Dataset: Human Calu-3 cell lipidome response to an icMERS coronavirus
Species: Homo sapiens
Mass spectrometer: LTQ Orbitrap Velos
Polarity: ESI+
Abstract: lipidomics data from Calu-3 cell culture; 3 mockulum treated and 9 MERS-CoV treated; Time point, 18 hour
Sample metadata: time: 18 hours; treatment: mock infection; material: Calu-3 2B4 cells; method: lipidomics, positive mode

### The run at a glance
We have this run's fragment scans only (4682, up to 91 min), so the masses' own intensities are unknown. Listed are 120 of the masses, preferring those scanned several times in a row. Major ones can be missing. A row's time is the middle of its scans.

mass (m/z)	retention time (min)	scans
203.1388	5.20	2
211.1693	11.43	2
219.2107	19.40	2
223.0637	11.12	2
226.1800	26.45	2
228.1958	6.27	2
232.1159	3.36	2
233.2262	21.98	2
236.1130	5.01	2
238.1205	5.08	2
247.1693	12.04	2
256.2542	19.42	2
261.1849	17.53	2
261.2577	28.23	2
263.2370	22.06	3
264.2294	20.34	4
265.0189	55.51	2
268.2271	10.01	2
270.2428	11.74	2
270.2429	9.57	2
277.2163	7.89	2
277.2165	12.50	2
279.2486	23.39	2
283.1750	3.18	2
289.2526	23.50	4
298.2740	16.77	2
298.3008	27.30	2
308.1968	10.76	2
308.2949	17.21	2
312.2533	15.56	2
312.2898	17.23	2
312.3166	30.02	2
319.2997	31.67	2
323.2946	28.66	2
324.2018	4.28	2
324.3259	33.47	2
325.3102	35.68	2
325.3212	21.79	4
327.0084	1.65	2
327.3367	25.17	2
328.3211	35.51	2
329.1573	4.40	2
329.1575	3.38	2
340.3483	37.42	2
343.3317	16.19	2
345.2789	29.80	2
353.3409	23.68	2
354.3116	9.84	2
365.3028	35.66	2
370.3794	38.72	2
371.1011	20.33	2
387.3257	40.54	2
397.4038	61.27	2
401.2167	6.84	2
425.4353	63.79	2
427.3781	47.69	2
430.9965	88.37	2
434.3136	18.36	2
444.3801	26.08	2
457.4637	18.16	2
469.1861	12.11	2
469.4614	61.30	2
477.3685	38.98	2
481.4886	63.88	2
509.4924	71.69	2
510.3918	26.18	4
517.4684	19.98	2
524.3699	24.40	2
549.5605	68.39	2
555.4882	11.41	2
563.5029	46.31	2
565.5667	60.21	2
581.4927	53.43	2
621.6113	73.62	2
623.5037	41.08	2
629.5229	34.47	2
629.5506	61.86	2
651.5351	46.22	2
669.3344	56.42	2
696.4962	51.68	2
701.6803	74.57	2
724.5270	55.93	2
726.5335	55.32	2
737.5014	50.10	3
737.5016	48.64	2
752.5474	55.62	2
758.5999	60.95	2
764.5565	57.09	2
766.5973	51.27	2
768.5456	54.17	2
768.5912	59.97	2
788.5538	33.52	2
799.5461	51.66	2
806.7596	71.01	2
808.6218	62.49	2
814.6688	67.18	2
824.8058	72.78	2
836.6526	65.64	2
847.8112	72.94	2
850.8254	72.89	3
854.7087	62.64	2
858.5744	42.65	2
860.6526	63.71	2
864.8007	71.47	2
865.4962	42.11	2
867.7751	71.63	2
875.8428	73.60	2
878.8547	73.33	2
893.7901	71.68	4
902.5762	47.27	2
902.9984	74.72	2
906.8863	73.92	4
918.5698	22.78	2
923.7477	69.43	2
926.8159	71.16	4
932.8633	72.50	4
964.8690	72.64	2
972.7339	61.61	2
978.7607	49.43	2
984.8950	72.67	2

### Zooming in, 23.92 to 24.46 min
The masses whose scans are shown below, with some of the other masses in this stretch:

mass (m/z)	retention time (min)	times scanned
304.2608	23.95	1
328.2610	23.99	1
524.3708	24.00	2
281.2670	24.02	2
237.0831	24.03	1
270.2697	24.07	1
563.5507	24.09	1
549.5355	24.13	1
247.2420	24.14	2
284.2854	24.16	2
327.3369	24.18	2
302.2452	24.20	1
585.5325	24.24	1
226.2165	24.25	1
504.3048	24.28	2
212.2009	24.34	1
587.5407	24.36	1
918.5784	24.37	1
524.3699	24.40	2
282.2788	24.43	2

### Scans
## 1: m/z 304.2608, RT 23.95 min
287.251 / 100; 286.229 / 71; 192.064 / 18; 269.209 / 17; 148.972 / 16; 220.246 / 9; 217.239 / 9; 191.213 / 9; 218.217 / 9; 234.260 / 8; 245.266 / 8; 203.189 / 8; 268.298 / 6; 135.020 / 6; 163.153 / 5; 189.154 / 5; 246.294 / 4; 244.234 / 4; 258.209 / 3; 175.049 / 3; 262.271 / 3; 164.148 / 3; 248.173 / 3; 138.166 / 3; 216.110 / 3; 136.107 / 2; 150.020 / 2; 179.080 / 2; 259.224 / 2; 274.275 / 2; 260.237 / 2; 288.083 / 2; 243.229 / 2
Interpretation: The ion is C18H35NNaO+. This ion alone may not settle the call.

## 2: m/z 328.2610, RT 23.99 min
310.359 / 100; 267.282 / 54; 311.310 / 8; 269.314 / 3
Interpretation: The ion is C20H35NNaO+. This ion alone may not settle the call.

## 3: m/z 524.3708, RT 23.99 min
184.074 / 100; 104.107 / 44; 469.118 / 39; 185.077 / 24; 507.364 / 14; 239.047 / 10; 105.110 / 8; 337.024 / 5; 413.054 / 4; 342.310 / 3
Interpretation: lysophosphatidylcholine; LPC 18:0; C26H54NO7P; [M+H]+.
Annotated peaks:
- 104.107 = C5H14NO+
- 184.074 = C5H15NO4P+

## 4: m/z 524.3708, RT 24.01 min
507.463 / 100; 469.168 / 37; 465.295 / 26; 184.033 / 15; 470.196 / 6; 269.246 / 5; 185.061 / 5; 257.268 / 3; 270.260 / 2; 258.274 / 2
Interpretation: The ion is C26H55NO7P+. This scan alone may not settle the call. Much of the strong signal is not assigned to this ion.

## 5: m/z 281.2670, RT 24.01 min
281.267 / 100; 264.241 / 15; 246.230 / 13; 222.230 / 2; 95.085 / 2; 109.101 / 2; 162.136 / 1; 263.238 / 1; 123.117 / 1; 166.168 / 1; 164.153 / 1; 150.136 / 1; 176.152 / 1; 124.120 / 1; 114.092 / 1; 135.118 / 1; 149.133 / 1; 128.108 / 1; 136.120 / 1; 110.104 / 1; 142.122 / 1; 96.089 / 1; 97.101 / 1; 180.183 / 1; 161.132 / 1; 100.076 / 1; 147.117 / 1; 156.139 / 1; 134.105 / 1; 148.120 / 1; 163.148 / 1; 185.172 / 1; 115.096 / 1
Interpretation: The ion is C18H34NO+. The selected precursor is its M+1 isotope peak.

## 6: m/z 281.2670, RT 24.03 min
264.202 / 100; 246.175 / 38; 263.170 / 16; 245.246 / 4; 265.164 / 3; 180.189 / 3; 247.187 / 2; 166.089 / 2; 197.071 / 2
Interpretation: Best ion formula, uncertain: C18H34NO+. The selected precursor is its M+1 isotope peak.

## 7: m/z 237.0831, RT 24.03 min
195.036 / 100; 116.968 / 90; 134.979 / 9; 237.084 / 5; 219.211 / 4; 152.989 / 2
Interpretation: Reads as inorganic or metal-containing ion. (p = 0.93)

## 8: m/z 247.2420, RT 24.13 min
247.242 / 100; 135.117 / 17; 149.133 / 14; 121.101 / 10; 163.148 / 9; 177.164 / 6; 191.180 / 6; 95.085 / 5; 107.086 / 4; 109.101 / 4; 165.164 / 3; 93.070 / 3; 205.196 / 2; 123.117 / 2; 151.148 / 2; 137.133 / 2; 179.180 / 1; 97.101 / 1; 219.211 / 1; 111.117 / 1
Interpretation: The ion is C18H31+. (p = 1.00).
Annotated peaks:
- 93.070 = C7H9+
- 95.085 = C7H11+
- 97.101 = C7H13+
- 107.086 = C8H11+
- 109.101 = C8H13+
- 121.101 = C9H13+
- 123.117 = C9H15+
- 135.117 = C10H15+
- 137.133 = C10H17+
- 149.133 = C11H17+ (C7H14 lost)
- 151.148 = C11H19+ (C7H12 lost)
- 163.148 = C12H19+ (C6H12 lost)
- 165.164 = C12H21+ (C6H10 lost)
- 177.164 = C13H21+ (C5H10 lost)
- 179.180 = C13H23+ (C5H8 lost)
- 191.180 = C14H23+ (C4H8 lost)
- 205.196 = C15H25+ (C3H6 lost)
- 247.242 = C18H31+ precursor

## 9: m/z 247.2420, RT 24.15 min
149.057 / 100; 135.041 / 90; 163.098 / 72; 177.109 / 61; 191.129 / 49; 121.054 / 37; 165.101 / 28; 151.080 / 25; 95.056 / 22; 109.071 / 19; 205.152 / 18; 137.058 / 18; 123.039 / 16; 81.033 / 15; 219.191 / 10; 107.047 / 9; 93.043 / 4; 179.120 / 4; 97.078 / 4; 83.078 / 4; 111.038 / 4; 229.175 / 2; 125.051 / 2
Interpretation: The ion is C18H31+. This scan alone may not settle the call. Much of the strong signal is not assigned to this ion.

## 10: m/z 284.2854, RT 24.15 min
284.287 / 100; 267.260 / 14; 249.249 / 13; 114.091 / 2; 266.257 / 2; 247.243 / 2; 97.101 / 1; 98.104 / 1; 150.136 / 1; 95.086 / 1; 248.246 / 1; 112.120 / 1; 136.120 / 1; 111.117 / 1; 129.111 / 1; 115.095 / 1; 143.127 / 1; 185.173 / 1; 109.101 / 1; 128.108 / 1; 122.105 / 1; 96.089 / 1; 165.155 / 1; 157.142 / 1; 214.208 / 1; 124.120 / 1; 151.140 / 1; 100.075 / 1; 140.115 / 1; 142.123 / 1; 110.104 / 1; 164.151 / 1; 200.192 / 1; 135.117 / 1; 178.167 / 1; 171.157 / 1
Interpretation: Losses from the precursor: NH3 to 267.260, H2O + NH3 to 249.249.

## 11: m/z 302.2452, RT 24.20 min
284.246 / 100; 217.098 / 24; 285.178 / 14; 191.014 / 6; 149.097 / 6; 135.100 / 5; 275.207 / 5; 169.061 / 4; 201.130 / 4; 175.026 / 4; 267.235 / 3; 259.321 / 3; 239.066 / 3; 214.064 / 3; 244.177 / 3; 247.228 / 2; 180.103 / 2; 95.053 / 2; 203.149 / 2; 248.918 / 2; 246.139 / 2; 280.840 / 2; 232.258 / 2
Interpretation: The ion is C18H33NNaO+. This ion alone may not settle the call.

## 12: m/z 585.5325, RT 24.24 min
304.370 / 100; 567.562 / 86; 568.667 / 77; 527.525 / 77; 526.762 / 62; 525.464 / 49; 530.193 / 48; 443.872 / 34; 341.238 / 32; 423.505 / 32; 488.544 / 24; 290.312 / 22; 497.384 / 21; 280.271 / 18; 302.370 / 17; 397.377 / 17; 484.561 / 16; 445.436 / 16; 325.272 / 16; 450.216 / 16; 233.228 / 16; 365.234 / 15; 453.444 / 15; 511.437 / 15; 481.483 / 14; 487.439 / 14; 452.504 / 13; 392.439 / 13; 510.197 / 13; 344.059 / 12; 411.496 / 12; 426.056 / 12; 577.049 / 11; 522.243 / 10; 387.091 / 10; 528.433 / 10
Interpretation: The ion is C36H70N2NaO2+. This ion alone may not settle the call. Much of the strong signal is not assigned to this ion.

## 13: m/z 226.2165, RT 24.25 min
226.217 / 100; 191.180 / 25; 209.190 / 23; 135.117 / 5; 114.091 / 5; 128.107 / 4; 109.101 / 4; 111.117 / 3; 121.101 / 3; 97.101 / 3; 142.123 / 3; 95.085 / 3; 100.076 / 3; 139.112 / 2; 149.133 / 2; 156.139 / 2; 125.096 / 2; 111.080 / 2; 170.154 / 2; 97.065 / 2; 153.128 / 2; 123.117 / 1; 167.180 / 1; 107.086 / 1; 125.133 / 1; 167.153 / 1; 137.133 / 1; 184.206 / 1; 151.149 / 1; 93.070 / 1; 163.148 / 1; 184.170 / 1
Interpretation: The ion is C14H28NO+. (p = 0.92). Class: Fatty Acyls.
Annotated peaks:
- 95.085 = C7H11+
- 97.065 = C6H9O+
- 97.101 = C7H13+
- 100.076 = C5H10NO+
- 107.086 = C8H11+
- 109.101 = C8H13+
- 111.080 = C7H11O+
- 111.117 = C8H15+
- 114.091 = C6H12NO+
- 121.101 = C9H13+
- 123.117 = C9H15+
- 125.096 = C8H13O+
- 125.133 = C9H17+
- 128.107 = C7H14NO+ (C7H14 lost)
- 139.112 = C9H15O+ (C5H13N lost)
- 142.123 = C8H16NO+ (C6H12 lost)
- 149.133 = C11H17+
- 153.128 = C10H17O+ (C4H11N lost)
- 156.139 = C9H18NO+ (C5H10 lost)
- 167.180 = C12H23+ (C2H5NO lost)
- 170.154 = C10H20NO+ (C4H8 lost)
- 191.180 = C14H23+ (H2O + NH3 lost)
- 209.190 = C14H25O+ (NH3 lost)
- 226.217 = C14H28NO+ precursor

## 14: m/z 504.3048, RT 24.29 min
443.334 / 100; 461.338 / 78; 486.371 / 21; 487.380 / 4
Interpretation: Best ion formula, uncertain: C23H48NNaO7P+. This scan alone may not settle the call.

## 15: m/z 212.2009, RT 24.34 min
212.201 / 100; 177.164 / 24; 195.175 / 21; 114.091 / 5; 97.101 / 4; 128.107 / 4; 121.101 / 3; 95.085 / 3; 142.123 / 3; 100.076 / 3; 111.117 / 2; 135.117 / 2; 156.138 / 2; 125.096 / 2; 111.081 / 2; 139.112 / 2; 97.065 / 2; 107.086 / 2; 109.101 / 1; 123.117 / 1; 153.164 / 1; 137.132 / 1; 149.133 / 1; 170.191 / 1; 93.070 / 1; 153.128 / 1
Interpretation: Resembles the [M+H]+ spectrum of delta-Tridecalactone (CCCCCCCCC1CCCC(=O)O1, m/z 213.1849); the precursor differs by +HN -O. Formula C13H25NO, [M+H]+. Reads as O replaced by NH (such as acid to amide). The link is tentative.
Annotated peaks:
- 95.085 = C7H11+
- 97.101 = C7H13+
- 100.076 = C5H10NO+
- 107.086 = C8H11+
- 109.101 = C8H13+
- 111.117 = C8H15+
- 114.091 = C6H12NO+ (C7H14 lost)
- 123.117 = C9H15+ (C4H11NO lost)
- 125.096 = C8H13O+ (C5H13N lost)
- 128.107 = C7H14NO+ (C6H12 lost)
- 135.117 = C10H15+
- 137.132 = C10H17+ (C3H9NO lost)
- 139.112 = C9H15O+ (C4H11N lost)
- 142.123 = C8H16NO+ (C5H10 lost)
- 149.133 = C11H17+
- 153.128 = C10H17O+ (C3H9N lost)
- 156.138 = C9H18NO+ (C4H8 lost)
- 177.164 = C13H21+ (H2O + NH3 lost)
- 195.175 = C13H23O+ (NH3 lost)
- 212.201 = C13H26NO+ precursor

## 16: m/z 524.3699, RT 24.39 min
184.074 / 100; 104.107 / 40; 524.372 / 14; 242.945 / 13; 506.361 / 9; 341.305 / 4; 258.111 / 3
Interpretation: [M+H]+ of LPC 18:0, C26H54NO7P (rule-based lipid annotation).
Annotated peaks:
- 104.107 = C5H14NO+
- 184.074 = C5H15NO4P+
- 506.361 = C26H53NO6P+ (H2O lost)
- 524.372 = C26H55NO7P+ precursor

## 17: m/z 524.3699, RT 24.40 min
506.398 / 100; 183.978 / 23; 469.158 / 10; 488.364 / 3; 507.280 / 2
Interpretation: Best ion formula, uncertain: C26H55NO7P+. Much of the strong signal is not assigned to this ion.

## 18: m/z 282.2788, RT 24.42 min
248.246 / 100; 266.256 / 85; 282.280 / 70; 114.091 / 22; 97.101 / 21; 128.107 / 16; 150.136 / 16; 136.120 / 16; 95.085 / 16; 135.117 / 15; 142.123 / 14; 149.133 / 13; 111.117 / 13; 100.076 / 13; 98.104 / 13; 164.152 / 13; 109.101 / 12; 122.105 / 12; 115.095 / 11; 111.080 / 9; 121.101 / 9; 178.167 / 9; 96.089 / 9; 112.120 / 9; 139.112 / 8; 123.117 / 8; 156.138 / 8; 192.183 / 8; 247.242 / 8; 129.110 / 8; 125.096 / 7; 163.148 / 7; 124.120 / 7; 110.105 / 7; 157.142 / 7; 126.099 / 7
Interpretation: The ion is C18H36NO+. Much of the strong signal is not assigned to this ion.

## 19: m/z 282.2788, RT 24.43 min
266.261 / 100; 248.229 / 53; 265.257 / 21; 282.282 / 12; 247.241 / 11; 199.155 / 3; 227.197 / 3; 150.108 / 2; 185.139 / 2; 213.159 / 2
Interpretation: Best ion formula, uncertain: C18H36NO+. (p = 0.87).
Annotated peaks:
- 247.241 = C18H31+ (H2O + NH3 lost)
- 282.282 = C18H36NO+ precursor

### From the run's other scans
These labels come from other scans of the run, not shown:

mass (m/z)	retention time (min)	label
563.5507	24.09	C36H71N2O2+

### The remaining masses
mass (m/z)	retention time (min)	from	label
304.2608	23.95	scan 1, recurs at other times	probably C18H35NNaO+ (perhaps background, or a peak's tail)
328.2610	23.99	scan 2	probably C20H35NNaO+
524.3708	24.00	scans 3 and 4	LPC 18:0, C26H54NO7P [M+H]+
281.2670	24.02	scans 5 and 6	perhaps an isotope peak of C18H34NO+
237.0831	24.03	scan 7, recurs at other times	probably an inorganic or metal-containing ion (perhaps background, or a peak's tail)
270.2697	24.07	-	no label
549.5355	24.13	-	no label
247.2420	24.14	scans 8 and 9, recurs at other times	C18H31+ (perhaps background, or a peak's tail)
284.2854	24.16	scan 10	no label
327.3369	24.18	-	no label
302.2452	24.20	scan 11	probably C18H33NNaO+
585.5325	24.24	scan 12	probably C36H70N2NaO2+ (the spectrum may be mixed)
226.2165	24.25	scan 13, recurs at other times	C14H28NO+ (perhaps background, or a peak's tail)
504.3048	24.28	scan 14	tentatively C23H48NNaO7P+
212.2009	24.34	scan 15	probably C13H25NO [M+H]+
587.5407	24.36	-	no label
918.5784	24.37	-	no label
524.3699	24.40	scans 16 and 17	LPC 18:0, C26H54NO7P [M+H]+
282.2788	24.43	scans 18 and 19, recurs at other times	probably C18H36NO+ (the spectrum may be mixed) (perhaps background, or a peak's tail)